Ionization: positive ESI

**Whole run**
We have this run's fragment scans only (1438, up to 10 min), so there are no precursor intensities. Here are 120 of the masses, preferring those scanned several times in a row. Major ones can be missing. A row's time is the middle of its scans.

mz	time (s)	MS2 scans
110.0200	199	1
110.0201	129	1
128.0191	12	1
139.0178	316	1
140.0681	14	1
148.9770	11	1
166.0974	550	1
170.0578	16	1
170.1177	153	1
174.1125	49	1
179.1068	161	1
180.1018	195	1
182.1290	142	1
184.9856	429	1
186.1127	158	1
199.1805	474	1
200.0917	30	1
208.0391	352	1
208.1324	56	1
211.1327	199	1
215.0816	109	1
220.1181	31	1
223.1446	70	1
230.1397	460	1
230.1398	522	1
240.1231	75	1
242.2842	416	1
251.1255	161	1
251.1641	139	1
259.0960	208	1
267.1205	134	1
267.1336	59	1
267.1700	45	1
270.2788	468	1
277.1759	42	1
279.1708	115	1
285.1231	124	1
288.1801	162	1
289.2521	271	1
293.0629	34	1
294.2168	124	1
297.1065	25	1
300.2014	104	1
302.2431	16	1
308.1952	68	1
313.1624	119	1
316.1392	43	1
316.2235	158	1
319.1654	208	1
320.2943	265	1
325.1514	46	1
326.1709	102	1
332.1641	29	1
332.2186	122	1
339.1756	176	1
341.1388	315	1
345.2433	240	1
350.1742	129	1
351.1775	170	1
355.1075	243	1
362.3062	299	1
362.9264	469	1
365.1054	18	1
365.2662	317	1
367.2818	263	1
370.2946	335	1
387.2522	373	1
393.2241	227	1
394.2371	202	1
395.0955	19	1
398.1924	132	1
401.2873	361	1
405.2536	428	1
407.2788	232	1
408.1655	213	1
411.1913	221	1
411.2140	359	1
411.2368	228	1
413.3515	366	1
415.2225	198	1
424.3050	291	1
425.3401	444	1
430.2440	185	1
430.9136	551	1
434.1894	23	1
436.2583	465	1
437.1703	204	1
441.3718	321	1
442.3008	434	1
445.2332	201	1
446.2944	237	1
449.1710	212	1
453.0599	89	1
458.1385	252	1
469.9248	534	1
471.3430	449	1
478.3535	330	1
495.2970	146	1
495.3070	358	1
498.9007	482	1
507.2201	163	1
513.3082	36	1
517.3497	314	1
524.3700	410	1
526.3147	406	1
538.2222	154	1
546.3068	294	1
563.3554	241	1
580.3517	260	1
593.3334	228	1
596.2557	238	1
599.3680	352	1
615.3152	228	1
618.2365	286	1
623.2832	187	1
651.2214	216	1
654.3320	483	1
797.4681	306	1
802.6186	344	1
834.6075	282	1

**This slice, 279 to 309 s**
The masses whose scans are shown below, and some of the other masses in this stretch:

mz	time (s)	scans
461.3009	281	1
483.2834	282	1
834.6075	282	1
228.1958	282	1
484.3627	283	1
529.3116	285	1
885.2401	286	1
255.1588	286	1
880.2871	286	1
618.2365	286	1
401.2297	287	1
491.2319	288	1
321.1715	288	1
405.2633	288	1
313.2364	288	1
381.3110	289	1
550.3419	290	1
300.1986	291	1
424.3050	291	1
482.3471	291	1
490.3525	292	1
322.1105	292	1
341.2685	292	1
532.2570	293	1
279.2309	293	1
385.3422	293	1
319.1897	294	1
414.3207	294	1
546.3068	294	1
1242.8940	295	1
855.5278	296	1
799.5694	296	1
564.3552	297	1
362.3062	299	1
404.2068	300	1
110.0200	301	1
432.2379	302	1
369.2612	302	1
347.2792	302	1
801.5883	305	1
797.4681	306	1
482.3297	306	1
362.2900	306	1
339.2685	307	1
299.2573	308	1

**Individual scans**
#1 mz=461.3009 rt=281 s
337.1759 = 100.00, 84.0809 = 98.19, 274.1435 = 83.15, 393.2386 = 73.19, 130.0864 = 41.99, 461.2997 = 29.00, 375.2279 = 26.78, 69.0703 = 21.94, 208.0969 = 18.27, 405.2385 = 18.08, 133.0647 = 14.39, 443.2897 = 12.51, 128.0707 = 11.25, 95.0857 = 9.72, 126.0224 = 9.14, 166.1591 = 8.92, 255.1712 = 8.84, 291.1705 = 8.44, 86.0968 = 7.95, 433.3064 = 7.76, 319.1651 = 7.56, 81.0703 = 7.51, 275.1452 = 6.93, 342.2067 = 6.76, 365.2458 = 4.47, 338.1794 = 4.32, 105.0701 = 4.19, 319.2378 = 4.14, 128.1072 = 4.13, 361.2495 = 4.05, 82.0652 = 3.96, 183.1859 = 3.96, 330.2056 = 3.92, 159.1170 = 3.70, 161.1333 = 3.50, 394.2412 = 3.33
Ion C26H41N2O5+, likely [M+H]+ of C26H40N2O5; structure open.
Peak assignments: 69.0703: C5H9+ | 81.0703: C6H9+ | 84.0809: C5H10N+ | 86.0968: C5H12N+ | 95.0857: C7H11+ | 105.0701: C8H9+ | 128.0707: C6H10NO2+ | 128.1072: C7H14NO+ | 130.0864: C6H12NO2+ | 133.0647: C9H9O+ | 166.1591: C11H20N+ | 208.0969: C11H14NO3+ | 255.1712: C13H23N2O3+ | 274.1435: C16H20NO3+ | 291.1705: C16H23N2O3+ | 319.1651: C17H23N2O4+ | 319.2378: C19H31N2O2+ | 337.1759: C17H25N2O5+ | 342.2067: C21H28NO3+ | 361.2495: C21H33N2O3+ | 375.2279: C21H31N2O4+ | 393.2386: C21H33N2O5+ | 405.2385: C22H33N2O5+ | 433.3064: C25H41N2O4+ | 443.2897: C26H39N2O4+ | 461.2997: precursor

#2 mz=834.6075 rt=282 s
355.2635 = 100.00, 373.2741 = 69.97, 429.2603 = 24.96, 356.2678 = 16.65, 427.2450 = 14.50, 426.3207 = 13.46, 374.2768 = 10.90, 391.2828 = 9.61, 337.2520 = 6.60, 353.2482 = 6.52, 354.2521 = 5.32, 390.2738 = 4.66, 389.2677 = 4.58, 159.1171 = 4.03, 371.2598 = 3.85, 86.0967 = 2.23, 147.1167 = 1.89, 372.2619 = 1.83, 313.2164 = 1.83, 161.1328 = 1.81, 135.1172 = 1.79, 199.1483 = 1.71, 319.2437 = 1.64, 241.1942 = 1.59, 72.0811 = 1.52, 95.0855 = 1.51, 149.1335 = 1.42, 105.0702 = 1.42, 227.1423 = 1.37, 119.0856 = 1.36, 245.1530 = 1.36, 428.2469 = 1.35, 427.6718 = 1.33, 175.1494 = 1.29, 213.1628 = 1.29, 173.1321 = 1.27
The ion is C48H84NO10+.
Peak assignments: 159.1171: C12H15+ | 337.2520: C24H33O+ | 353.2482: C24H33O2+ | 355.2635: C24H35O2+ | 373.2741: C24H37O3+ | 389.2677: C24H37O4+ | 391.2828: C24H39O4+ | 426.3207: C24H44NO5+

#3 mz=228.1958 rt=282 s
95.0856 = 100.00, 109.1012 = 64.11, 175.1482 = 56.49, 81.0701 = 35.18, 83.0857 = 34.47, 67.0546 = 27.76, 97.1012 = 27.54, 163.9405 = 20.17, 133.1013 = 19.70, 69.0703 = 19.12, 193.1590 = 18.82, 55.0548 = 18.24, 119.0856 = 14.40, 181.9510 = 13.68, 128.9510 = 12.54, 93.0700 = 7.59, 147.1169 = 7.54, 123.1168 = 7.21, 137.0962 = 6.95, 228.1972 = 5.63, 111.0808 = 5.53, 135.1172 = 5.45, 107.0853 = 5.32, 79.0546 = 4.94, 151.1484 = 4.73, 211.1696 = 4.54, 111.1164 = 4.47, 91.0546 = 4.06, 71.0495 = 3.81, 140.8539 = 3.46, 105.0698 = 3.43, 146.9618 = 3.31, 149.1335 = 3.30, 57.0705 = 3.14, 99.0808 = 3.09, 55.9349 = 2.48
The ion is C13H26NO2+.
Peak assignments: 55.0548: C4H7+ | 67.0546: C5H7+ | 69.0703: C5H9+ | 79.0546: C6H7+ | 81.0701: C6H9+ | 83.0857: C6H11+ | 91.0546: C7H7+ | 93.0700: C7H9+ | 95.0856: C7H11+ | 97.1012: C7H13+ | 107.0853: C8H11+ | 109.1012: C8H13+ | 111.0808: C7H11O+ | 111.1164: C8H15+ | 119.0856: C9H11+ | 123.1168: C9H15+ | 133.1013: C10H13+ | 135.1172: C10H15+ | 147.1169: C11H15+ | 151.1484: C11H19+ | 175.1482: C13H19+ | 193.1590: C13H21O+ | 211.1696: C13H23O2+ | 228.1972: precursor

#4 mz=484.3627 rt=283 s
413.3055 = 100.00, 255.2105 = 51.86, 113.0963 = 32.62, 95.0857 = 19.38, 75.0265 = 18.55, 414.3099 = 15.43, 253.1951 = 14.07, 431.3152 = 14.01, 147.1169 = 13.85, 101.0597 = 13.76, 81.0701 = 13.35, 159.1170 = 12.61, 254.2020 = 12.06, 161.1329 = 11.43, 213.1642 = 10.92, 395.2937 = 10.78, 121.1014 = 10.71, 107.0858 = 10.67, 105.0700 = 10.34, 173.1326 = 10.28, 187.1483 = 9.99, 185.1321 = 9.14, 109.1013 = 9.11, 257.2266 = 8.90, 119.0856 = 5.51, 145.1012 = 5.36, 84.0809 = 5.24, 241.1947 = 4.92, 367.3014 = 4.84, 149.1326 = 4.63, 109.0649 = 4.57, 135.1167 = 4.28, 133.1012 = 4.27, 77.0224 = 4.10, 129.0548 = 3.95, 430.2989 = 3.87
The ion is C27H50NO6+. Class: Steroids and steroid derivatives.
Peak assignments: 77.0224: C2H5O3+ | 81.0701: C6H9+ | 95.0857: C7H11+ | 101.0597: C5H9O2+ | 105.0700: C8H9+ | 107.0858: C8H11+ | 109.0649: C7H9O+ | 109.1013: C8H13+ | 113.0963: C7H13O+ | 119.0856: C9H11+ | 121.1014: C9H13+ | 133.1012: C10H13+ | 135.1167: C10H15+ | 145.1012: C11H13+ | 147.1169: C11H15+ | 149.1326: C11H17+ | 159.1170: C12H15+ | 161.1329: C12H17+ | 173.1326: C13H17+ | 185.1321: C14H17+ | 187.1483: C14H19+ | 213.1642: C16H21+ | 241.1947: C18H25+ | 253.1951: C19H25+ | 254.2020: C19H26+• | 255.2105: C19H27+ | 257.2266: C19H29+ | 367.3014: C26H39O+ | 395.2937: C27H39O2+ | 413.3055: C27H41O3+ | 431.3152: C27H43O4+

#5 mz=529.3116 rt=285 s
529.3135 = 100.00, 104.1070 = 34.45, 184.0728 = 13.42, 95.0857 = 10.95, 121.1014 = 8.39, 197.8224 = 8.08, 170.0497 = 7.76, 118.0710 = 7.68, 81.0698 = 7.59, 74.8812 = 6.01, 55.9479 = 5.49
Fragments with one fitting formula: 121.1014 C9H13+, 104.1070 C5H14NO+, 95.0857 C7H11+, 81.0698 C6H9+. Often a marker: 104.1070 (choline); isomers are possible. No formula scored well. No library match.

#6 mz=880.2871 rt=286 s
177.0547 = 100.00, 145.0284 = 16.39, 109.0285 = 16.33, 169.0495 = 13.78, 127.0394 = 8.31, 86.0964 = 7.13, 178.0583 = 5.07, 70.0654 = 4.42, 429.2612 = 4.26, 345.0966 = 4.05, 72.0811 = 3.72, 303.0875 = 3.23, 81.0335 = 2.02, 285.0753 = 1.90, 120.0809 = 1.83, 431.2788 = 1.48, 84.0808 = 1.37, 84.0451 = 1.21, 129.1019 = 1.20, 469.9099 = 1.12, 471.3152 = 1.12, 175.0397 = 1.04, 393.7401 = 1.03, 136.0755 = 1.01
[M+NH4]+ of C40H46O21; a weak lead is COc1cc(C=CC(=O)OCC2OC(COC(C)=O)(OC3OC(COC(C)=O)C(O)C(OC(C)=O)C3OC(C)=O)C(OC(=O)C=Cc3ccc(O)c(OC)c3)C2O)ccc1O or something close to it.
Peak assignments: 109.0285: C6H5O2+ | 127.0394: C6H7O3+ | 145.0284: C9H5O2+ | 169.0495: C8H9O4+ | 177.0547: C10H9O3+ | 345.0966: C18H17O7+

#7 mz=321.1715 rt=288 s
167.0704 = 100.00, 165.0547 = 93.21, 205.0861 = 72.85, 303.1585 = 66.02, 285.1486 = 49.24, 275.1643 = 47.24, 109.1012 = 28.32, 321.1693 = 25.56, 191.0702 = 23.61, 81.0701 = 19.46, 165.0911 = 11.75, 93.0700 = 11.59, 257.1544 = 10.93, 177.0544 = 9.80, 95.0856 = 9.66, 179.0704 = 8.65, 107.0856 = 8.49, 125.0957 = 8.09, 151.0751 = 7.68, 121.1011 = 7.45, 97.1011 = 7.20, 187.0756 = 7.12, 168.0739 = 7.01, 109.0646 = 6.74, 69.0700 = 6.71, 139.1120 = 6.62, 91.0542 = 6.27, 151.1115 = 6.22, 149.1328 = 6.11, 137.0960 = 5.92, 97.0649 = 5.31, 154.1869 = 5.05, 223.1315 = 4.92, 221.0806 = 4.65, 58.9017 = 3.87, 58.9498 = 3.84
The ion is C18H25O5+.
Peak assignments: 69.0700: C5H9+ | 81.0701: C6H9+ | 91.0542: C7H7+ | 93.0700: C7H9+ | 95.0856: C7H11+ | 97.0649: C6H9O+ | 97.1011: C7H13+ | 107.0856: C8H11+ | 109.0646: C7H9O+ | 109.1012: C8H13+ | 121.1011: C9H13+ | 125.0957: C8H13O+ | 137.0960: C9H13O+ | 139.1120: C9H15O+ | 149.1328: C11H17+ | 151.0751: C9H11O2+ | 151.1115: C10H15O+ | 165.0547: C9H9O3+ | 165.0911: C10H13O2+ | 167.0704: C9H11O3+ | 177.0544: C10H9O3+ | 179.0704: C10H11O3+ | 187.0756: C12H11O2+ | 191.0702: C11H11O3+ | 205.0861: C12H13O3+ | 221.0806: C12H13O4+ | 257.1544: C17H21O2+ | 275.1643: C17H23O3+ | 285.1486: C18H21O3+ | 303.1585: C18H23O4+ | 321.1693: precursor

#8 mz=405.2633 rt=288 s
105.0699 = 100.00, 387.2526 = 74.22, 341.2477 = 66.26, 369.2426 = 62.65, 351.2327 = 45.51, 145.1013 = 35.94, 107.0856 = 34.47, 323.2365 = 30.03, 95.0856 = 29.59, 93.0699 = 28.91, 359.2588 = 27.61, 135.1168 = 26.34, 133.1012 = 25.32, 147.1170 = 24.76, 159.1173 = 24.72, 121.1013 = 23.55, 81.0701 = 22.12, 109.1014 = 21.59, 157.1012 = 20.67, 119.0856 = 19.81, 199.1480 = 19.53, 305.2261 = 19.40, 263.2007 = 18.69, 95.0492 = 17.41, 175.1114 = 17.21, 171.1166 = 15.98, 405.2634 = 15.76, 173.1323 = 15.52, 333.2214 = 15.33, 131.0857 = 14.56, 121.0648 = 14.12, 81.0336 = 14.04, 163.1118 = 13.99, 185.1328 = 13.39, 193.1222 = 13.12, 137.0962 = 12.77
Ion C24H37O5+, likely [M+H]+ of C24H36O5; structure open.
Ranked candidates for C24H36O5 [M+H]+: 6,7-diketolithocholic acid, CC(CCC(=O)O)C1CCC2C3C(=O)C(=O)C4CC(O)CCC4(C)C3CCC12C, p=0.05 | CC(CCC(=O)O)C1CCC2C3CCC4CC(O)C(=O)C(=O)C4(C)C3CCC12C, p=0.04 | 2beta,3beta-Dihydroxy-6-oxo-5alpha-chol-7-en-24-oic acid, CC(CCC(=O)O)C1CCC2C3=CC(=O)C4CC(O)C(O)CC4(C)C3CCC21C, p=0.04 | other, p=0.87
Peak assignments: 81.0336: C5H5O+ | 81.0701: C6H9+ | 93.0699: C7H9+ | 95.0492: C6H7O+ | 95.0856: C7H11+ | 105.0699: C8H9+ | 107.0856: C8H11+ | 109.1014: C8H13+ | 119.0856: C9H11+ | 121.0648: C8H9O+ | 121.1013: C9H13+ | 131.0857: C10H11+ | 133.1012: C10H13+ | 135.1168: C10H15+ | 137.0962: C9H13O+ | 145.1013: C11H13+ | 147.1170: C11H15+ | 157.1012: C12H13+ | 159.1173: C12H15+ | 163.1118: C11H15O+ | 171.1166: C13H15+ | 173.1323: C13H17+ | 175.1114: C12H15O+ | 185.1328: C14H17+ | 193.1222: C12H17O2+ | 199.1480: C15H19+ | 263.2007: C17H27O2+ | 305.2261: C23H29+ | 323.2365: C23H31O+ | 333.2214: C24H29O+ | 341.2477: C23H33O2+ | 351.2327: C24H31O2+ | 359.2588: C23H35O3+ | 369.2426: C24H33O3+ | 387.2526: C24H35O4+ | 405.2634: precursor

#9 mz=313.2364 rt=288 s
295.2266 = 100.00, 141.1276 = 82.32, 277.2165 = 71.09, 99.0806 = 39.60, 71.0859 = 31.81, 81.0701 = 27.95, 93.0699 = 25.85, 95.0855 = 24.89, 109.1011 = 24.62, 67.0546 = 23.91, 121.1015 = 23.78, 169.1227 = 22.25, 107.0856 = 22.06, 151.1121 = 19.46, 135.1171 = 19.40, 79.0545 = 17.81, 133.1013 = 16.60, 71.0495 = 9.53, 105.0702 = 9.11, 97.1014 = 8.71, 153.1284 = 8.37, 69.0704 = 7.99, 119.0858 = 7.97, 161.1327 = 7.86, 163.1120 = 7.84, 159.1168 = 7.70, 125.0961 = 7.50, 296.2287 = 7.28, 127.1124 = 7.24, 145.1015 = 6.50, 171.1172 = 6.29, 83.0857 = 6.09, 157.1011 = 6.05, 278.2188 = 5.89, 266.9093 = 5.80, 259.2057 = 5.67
Level 3: related to the [M+H-H2O]+ ion of 8-hydroxy-8-(3-octyloxiran-2-yl)octanoic acid, CCCCCCCCC1OC1C(O)CCCCCCC(=O)O, with +O (+15.9949 Da). That gives C18H33O4+. Treat the relationship as a lead only.
Peak assignments: 67.0546: C5H7+ | 69.0704: C5H9+ | 71.0495: C4H7O+ | 71.0859: C5H11+ | 79.0545: C6H7+ | 81.0701: C6H9+ | 83.0857: C6H11+ | 93.0699: C7H9+ | 95.0855: C7H11+ | 97.1014: C7H13+ | 99.0806: C6H11O+ | 105.0702: C8H9+ | 107.0856: C8H11+ | 109.1011: C8H13+ | 119.0858: C9H11+ | 121.1015: C9H13+ | 125.0961: C8H13O+ | 135.1171: C10H15+ | 141.1276: C9H17O+ | 151.1121: C10H15O+ | 153.1284: C10H17O+ | 159.1168: C12H15+ | 161.1327: C12H17+ | 163.1120: C11H15O+ | 259.2057: C18H27O+ | 277.2165: C18H29O2+ | 295.2266: C18H31O3+

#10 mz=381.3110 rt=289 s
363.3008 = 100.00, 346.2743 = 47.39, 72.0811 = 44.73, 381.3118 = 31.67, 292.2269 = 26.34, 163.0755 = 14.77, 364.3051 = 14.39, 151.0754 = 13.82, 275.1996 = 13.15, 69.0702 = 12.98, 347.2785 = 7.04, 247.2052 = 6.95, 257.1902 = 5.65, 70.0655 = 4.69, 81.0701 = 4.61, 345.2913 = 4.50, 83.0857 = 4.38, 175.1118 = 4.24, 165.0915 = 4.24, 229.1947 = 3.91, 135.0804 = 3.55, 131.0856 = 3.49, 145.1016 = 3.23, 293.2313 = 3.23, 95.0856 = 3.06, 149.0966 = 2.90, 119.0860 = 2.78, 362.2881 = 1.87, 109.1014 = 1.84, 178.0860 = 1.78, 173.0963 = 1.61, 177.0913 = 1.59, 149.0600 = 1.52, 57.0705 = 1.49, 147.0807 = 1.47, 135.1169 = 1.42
The ion is C22H41N2O3+.
Peak assignments: 69.0702: C5H9+ | 70.0655: C4H8N+ | 72.0811: C4H10N+ | 81.0701: C6H9+ | 83.0857: C6H11+ | 151.0754: C9H11O2+ | 163.0755: C10H11O2+ | 165.0915: C10H13O2+ | 175.1118: C12H15O+ | 247.2052: C17H27O+ | 292.2269: C18H30NO2+ | 345.2913: C22H37N2O+ | 346.2743: C22H36NO2+ | 363.3008: C22H39N2O2+ | 381.3118: precursor

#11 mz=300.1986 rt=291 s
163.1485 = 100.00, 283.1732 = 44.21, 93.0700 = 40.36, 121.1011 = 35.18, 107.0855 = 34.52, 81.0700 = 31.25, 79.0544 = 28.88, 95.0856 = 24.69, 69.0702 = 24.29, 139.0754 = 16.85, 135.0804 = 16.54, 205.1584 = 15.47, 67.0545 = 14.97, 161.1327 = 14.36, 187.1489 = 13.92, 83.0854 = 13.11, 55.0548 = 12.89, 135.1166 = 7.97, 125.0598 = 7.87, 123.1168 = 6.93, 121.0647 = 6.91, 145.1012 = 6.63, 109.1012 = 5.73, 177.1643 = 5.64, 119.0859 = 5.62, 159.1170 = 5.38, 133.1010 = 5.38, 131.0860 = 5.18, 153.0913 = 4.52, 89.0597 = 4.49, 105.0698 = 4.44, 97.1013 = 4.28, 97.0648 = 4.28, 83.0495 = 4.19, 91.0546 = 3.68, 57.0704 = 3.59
The ion is C16H30NO2S+.
Peak assignments: 55.0548: C4H7+ | 67.0545: C5H7+ | 69.0702: C5H9+ | 79.0544: C6H7+ | 81.0700: C6H9+ | 83.0495: C5H7O+ | 83.0854: C6H11+ | 93.0700: C7H9+ | 95.0856: C7H11+ | 97.0648: C6H9O+ | 97.1013: C7H13+ | 105.0698: C8H9+ | 107.0855: C8H11+ | 109.1012: C8H13+ | 119.0859: C9H11+ | 121.0647: C8H9O+ | 121.1011: C9H13+ | 123.1168: C9H15+ | 125.0598: C7H9O2+ | 131.0860: C10H11+ | 133.1010: C10H13+ | 135.0804: C9H11O+ | 135.1166: C10H15+ | 139.0754: C8H11O2+ | 145.1012: C11H13+ | 153.0913: C9H13O2+ | 159.1170: C12H15+ | 161.1327: C12H17+ | 163.1485: C12H19+ | 177.1643: C13H21+ | 187.1489: C14H19+ | 205.1584: C14H21O+ | 283.1732: C16H27O2S+

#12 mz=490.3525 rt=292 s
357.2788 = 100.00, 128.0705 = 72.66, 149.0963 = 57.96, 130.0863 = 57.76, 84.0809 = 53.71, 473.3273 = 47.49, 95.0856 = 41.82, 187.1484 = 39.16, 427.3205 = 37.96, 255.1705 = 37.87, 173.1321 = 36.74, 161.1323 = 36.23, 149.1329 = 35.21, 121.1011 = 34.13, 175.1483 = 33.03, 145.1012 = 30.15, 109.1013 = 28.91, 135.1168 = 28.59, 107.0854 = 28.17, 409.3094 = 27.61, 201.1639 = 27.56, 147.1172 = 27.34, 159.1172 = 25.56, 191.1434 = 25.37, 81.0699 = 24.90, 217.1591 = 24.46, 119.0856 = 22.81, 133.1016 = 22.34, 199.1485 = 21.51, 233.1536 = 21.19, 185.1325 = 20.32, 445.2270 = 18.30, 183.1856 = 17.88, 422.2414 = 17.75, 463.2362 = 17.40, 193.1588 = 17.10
The ion is C29H48NO5+.
Peak assignments: 81.0699: C6H9+ | 95.0856: C7H11+ | 107.0854: C8H11+ | 109.1013: C8H13+ | 119.0856: C9H11+ | 121.1011: C9H13+ | 133.1016: C10H13+ | 135.1168: C10H15+ | 145.1012: C11H13+ | 147.1172: C11H15+ | 149.0963: C10H13O+ | 149.1329: C11H17+ | 159.1172: C12H15+ | 161.1323: C12H17+ | 173.1321: C13H17+ | 175.1483: C13H19+ | 185.1325: C14H17+ | 187.1484: C14H19+ | 191.1434: C13H19O+ | 193.1588: C13H21O+ | 199.1485: C15H19+ | 201.1639: C15H21+ | 217.1591: C15H21O+ | 233.1536: C15H21O2+ | 357.2788: C24H37O2+ | 409.3094: C28H41O2+ | 427.3205: C28H43O3+ | 473.3273: C29H45O5+

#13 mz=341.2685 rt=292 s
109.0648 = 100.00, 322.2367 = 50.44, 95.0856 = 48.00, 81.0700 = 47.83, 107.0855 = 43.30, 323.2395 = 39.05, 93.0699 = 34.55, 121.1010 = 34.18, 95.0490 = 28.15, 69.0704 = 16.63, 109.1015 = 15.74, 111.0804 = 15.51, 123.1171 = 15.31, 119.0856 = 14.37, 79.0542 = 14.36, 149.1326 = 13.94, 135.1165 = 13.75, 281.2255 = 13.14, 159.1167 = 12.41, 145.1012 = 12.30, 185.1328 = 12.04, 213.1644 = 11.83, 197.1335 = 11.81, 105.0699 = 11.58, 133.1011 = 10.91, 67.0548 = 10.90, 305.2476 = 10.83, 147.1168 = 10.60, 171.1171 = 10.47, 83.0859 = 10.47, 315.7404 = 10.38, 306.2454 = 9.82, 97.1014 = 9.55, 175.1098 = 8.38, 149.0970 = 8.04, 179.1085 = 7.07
The ion is C20H37O4+.
Peak assignments: 67.0548: C5H7+ | 69.0704: C5H9+ | 79.0542: C6H7+ | 81.0700: C6H9+ | 83.0859: C6H11+ | 93.0699: C7H9+ | 95.0490: C6H7O+ | 95.0856: C7H11+ | 97.1014: C7H13+ | 105.0699: C8H9+ | 107.0855: C8H11+ | 109.0648: C7H9O+ | 109.1015: C8H13+ | 111.0804: C7H11O+ | 119.0856: C9H11+ | 121.1010: C9H13+ | 123.1171: C9H15+ | 133.1011: C10H13+ | 135.1165: C10H15+ | 145.1012: C11H13+ | 147.1168: C11H15+ | 149.0970: C10H13O+ | 149.1326: C11H17+ | 159.1167: C12H15+ | 171.1171: C13H15+ | 185.1328: C14H17+ | 305.2476: C20H33O2+

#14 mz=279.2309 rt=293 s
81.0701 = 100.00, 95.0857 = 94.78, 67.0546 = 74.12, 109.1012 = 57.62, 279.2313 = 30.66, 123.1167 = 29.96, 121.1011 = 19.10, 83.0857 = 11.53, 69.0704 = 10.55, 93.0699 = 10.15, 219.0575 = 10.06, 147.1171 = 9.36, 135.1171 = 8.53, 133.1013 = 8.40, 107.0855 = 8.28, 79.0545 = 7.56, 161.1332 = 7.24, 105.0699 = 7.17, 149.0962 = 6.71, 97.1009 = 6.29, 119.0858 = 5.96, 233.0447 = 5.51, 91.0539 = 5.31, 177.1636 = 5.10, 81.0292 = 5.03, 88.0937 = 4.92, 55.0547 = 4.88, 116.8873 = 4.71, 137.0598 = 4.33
The ion is C18H31O2+.
Peak assignments: 55.0547: C4H7+ | 67.0546: C5H7+ | 69.0704: C5H9+ | 79.0545: C6H7+ | 81.0701: C6H9+ | 83.0857: C6H11+ | 91.0539: C7H7+ | 93.0699: C7H9+ | 95.0857: C7H11+ | 97.1009: C7H13+ | 105.0699: C8H9+ | 107.0855: C8H11+ | 109.1012: C8H13+ | 119.0858: C9H11+ | 121.1011: C9H13+ | 123.1167: C9H15+ | 133.1013: C10H13+ | 135.1171: C10H15+ | 137.0598: C8H9O2+ | 147.1171: C11H15+ | 149.0962: C10H13O+ | 161.1332: C12H17+ | 177.1636: C13H21+ | 279.2313: precursor

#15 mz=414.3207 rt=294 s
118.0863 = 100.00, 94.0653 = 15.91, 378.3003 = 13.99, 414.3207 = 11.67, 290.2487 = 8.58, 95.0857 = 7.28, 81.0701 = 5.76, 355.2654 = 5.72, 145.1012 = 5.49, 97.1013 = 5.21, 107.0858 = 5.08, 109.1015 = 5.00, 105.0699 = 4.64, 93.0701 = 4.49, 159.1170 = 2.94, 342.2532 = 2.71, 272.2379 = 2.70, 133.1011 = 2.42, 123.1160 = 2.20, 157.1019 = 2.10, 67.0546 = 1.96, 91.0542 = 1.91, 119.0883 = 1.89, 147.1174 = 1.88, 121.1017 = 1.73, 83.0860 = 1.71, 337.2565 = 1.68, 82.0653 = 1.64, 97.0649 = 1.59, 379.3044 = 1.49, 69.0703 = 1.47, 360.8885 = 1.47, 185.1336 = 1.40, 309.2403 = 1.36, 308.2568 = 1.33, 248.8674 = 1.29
Ion C23H44NO5+, likely [M+H]+ of C23H43NO5; structure open.
Peak assignments: 81.0701: C6H9+ | 93.0701: C7H9+ | 94.0653: C6H8N+ | 95.0857: C7H11+ | 97.1013: C7H13+ | 105.0699: C8H9+ | 107.0858: C8H11+ | 109.1015: C8H13+ | 118.0863: C5H12NO2+ | 145.1012: C11H13+ | 378.3003: C23H40NO3+ | 414.3207: precursor

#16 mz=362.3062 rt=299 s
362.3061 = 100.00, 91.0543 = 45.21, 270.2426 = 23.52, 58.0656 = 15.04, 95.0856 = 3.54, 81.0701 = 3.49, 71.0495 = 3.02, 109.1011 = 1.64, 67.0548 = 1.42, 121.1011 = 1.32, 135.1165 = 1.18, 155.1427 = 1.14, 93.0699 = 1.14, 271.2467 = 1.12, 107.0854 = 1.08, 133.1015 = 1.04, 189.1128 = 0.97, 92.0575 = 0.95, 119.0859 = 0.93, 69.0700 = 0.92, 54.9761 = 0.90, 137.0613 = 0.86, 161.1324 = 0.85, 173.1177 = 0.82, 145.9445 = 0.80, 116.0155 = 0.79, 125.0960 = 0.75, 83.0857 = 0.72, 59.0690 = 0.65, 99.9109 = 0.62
Likely C[N+](C)(CCCCCCCCCCCCCC(=O)O)Cc1ccccc1 or a close isomer (C23H40NO2, [M]+).
Peak assignments: 58.0656: C3H8N+ | 71.0495: C4H7O+ | 81.0701: C6H9+ | 91.0543: C7H7+ | 95.0856: C7H11+ | 270.2426: C16H32NO2+ | 362.3061: precursor

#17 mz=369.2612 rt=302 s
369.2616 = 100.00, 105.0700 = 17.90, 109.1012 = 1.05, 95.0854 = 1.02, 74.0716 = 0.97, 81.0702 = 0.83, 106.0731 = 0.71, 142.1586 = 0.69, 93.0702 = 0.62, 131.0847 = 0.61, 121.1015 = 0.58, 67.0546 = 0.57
Ion C19H38NaO5+, likely [M+Na]+ of C19H38O5; structure open. This ion alone may not settle the call.
Peak assignments: 81.0702: C6H9+ | 95.0854: C7H11+ | 105.0700: C8H9+ | 109.1012: C8H13+ | 369.2616: precursor

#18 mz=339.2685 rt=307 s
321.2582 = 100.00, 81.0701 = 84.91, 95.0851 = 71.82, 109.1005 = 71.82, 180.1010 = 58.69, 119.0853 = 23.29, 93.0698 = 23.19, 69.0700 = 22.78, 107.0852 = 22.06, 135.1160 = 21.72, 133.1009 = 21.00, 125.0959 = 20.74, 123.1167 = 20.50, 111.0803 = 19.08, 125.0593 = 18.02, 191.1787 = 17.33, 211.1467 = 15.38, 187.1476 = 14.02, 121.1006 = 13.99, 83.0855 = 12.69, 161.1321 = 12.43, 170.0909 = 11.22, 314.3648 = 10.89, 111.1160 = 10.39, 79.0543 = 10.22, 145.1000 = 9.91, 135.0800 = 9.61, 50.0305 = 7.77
Best ion formula, uncertain: C24H35O+.
Peak assignments: 69.0700: C5H9+ | 79.0543: C6H7+ | 81.0701: C6H9+ | 83.0855: C6H11+ | 93.0698: C7H9+ | 95.0851: C7H11+ | 107.0852: C8H11+ | 109.1005: C8H13+ | 111.0803: C7H11O+ | 111.1160: C8H15+ | 119.0853: C9H11+ | 121.1006: C9H13+ | 123.1167: C9H15+ | 125.0959: C8H13O+ | 133.1009: C10H13+ | 135.0800: C9H11O+ | 135.1160: C10H15+ | 161.1321: C12H17+ | 187.1476: C14H19+ | 191.1787: C14H23+ | 321.2582: C24H33+

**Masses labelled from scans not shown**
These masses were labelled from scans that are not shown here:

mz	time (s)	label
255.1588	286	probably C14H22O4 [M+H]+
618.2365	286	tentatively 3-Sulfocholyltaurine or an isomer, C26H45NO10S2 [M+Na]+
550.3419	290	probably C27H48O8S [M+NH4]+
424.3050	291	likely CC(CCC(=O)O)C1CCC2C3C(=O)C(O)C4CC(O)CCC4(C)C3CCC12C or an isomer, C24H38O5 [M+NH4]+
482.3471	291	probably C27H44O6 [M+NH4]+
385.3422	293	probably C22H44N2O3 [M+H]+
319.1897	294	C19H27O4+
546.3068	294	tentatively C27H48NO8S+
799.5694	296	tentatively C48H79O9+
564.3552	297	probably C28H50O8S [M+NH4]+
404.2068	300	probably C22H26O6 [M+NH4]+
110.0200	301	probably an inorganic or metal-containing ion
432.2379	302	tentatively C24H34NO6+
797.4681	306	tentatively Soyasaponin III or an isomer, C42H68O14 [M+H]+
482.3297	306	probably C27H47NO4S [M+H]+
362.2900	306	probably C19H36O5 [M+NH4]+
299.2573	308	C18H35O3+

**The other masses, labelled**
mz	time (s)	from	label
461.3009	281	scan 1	probably C26H40N2O5 [M+H]+
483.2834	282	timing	probably [M+Na]+ of the molecule that gives 461.3009 (C26H40N2O5)
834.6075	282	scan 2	C48H84NO10+
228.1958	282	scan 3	C13H26NO2+
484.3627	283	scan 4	C27H50NO6+
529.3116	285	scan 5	not assigned
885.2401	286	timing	probably [M+Na]+ of the molecule that gives 880.2871 (C40H46O21)
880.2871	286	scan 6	tentatively COc1cc(C=CC(=O)OCC2OC(COC(C)=O)(OC3OC(COC(C)=O)C(O)C(OC(C)=O)C3OC(C)=O)C(OC(=O)C=Cc3ccc(O)c(OC)c3)C2O)ccc1O or an isomer, C40H46O21 [M+NH4]+
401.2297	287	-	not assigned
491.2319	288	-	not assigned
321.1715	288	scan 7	C18H25O5+
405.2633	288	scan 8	probably C24H36O5 [M+H]+
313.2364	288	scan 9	C18H33O4+
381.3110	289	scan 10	C22H41N2O3+
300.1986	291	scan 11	C16H30NO2S+
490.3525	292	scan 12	C29H48NO5+
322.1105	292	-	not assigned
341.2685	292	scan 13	C20H37O4+
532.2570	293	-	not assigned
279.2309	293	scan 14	C18H31O2+
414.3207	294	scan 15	probably C23H43NO5 [M+H]+
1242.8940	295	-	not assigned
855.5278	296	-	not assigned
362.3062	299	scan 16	likely C[N+](C)(CCCCCCCCCCCCCC(=O)O)Cc1ccccc1 or an isomer, C23H40NO2 [M]+
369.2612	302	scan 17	probably C19H38O5 [M+Na]+
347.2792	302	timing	probably [M+H]+ of the molecule that gives 369.2612 (C19H38O5)
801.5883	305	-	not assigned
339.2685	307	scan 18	tentatively C24H35O+

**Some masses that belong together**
- At 281 s, 2 masses probably come from one molecule, C26H40N2O5: 461.3009 [M+H]+ and 483.2834 [M+Na]+.
- At 286 s, 2 masses probably come from one molecule, tentatively COc1cc(C=CC(=O)OCC2OC(COC(C)=O)(OC3OC(COC(C)=O)C(O)C(OC(C)=O)C3OC(C)=O)C(OC(=O)C=Cc3ccc(O)c(OC)c3)C2O)ccc1O or an isomer (C40H46O21): 880.2871 [M+NH4]+ and 885.2401 [M+Na]+.
- At 302 s, 2 masses probably come from one molecule, C19H38O5: 369.2612 [M+Na]+ and 347.2792 [M+H]+.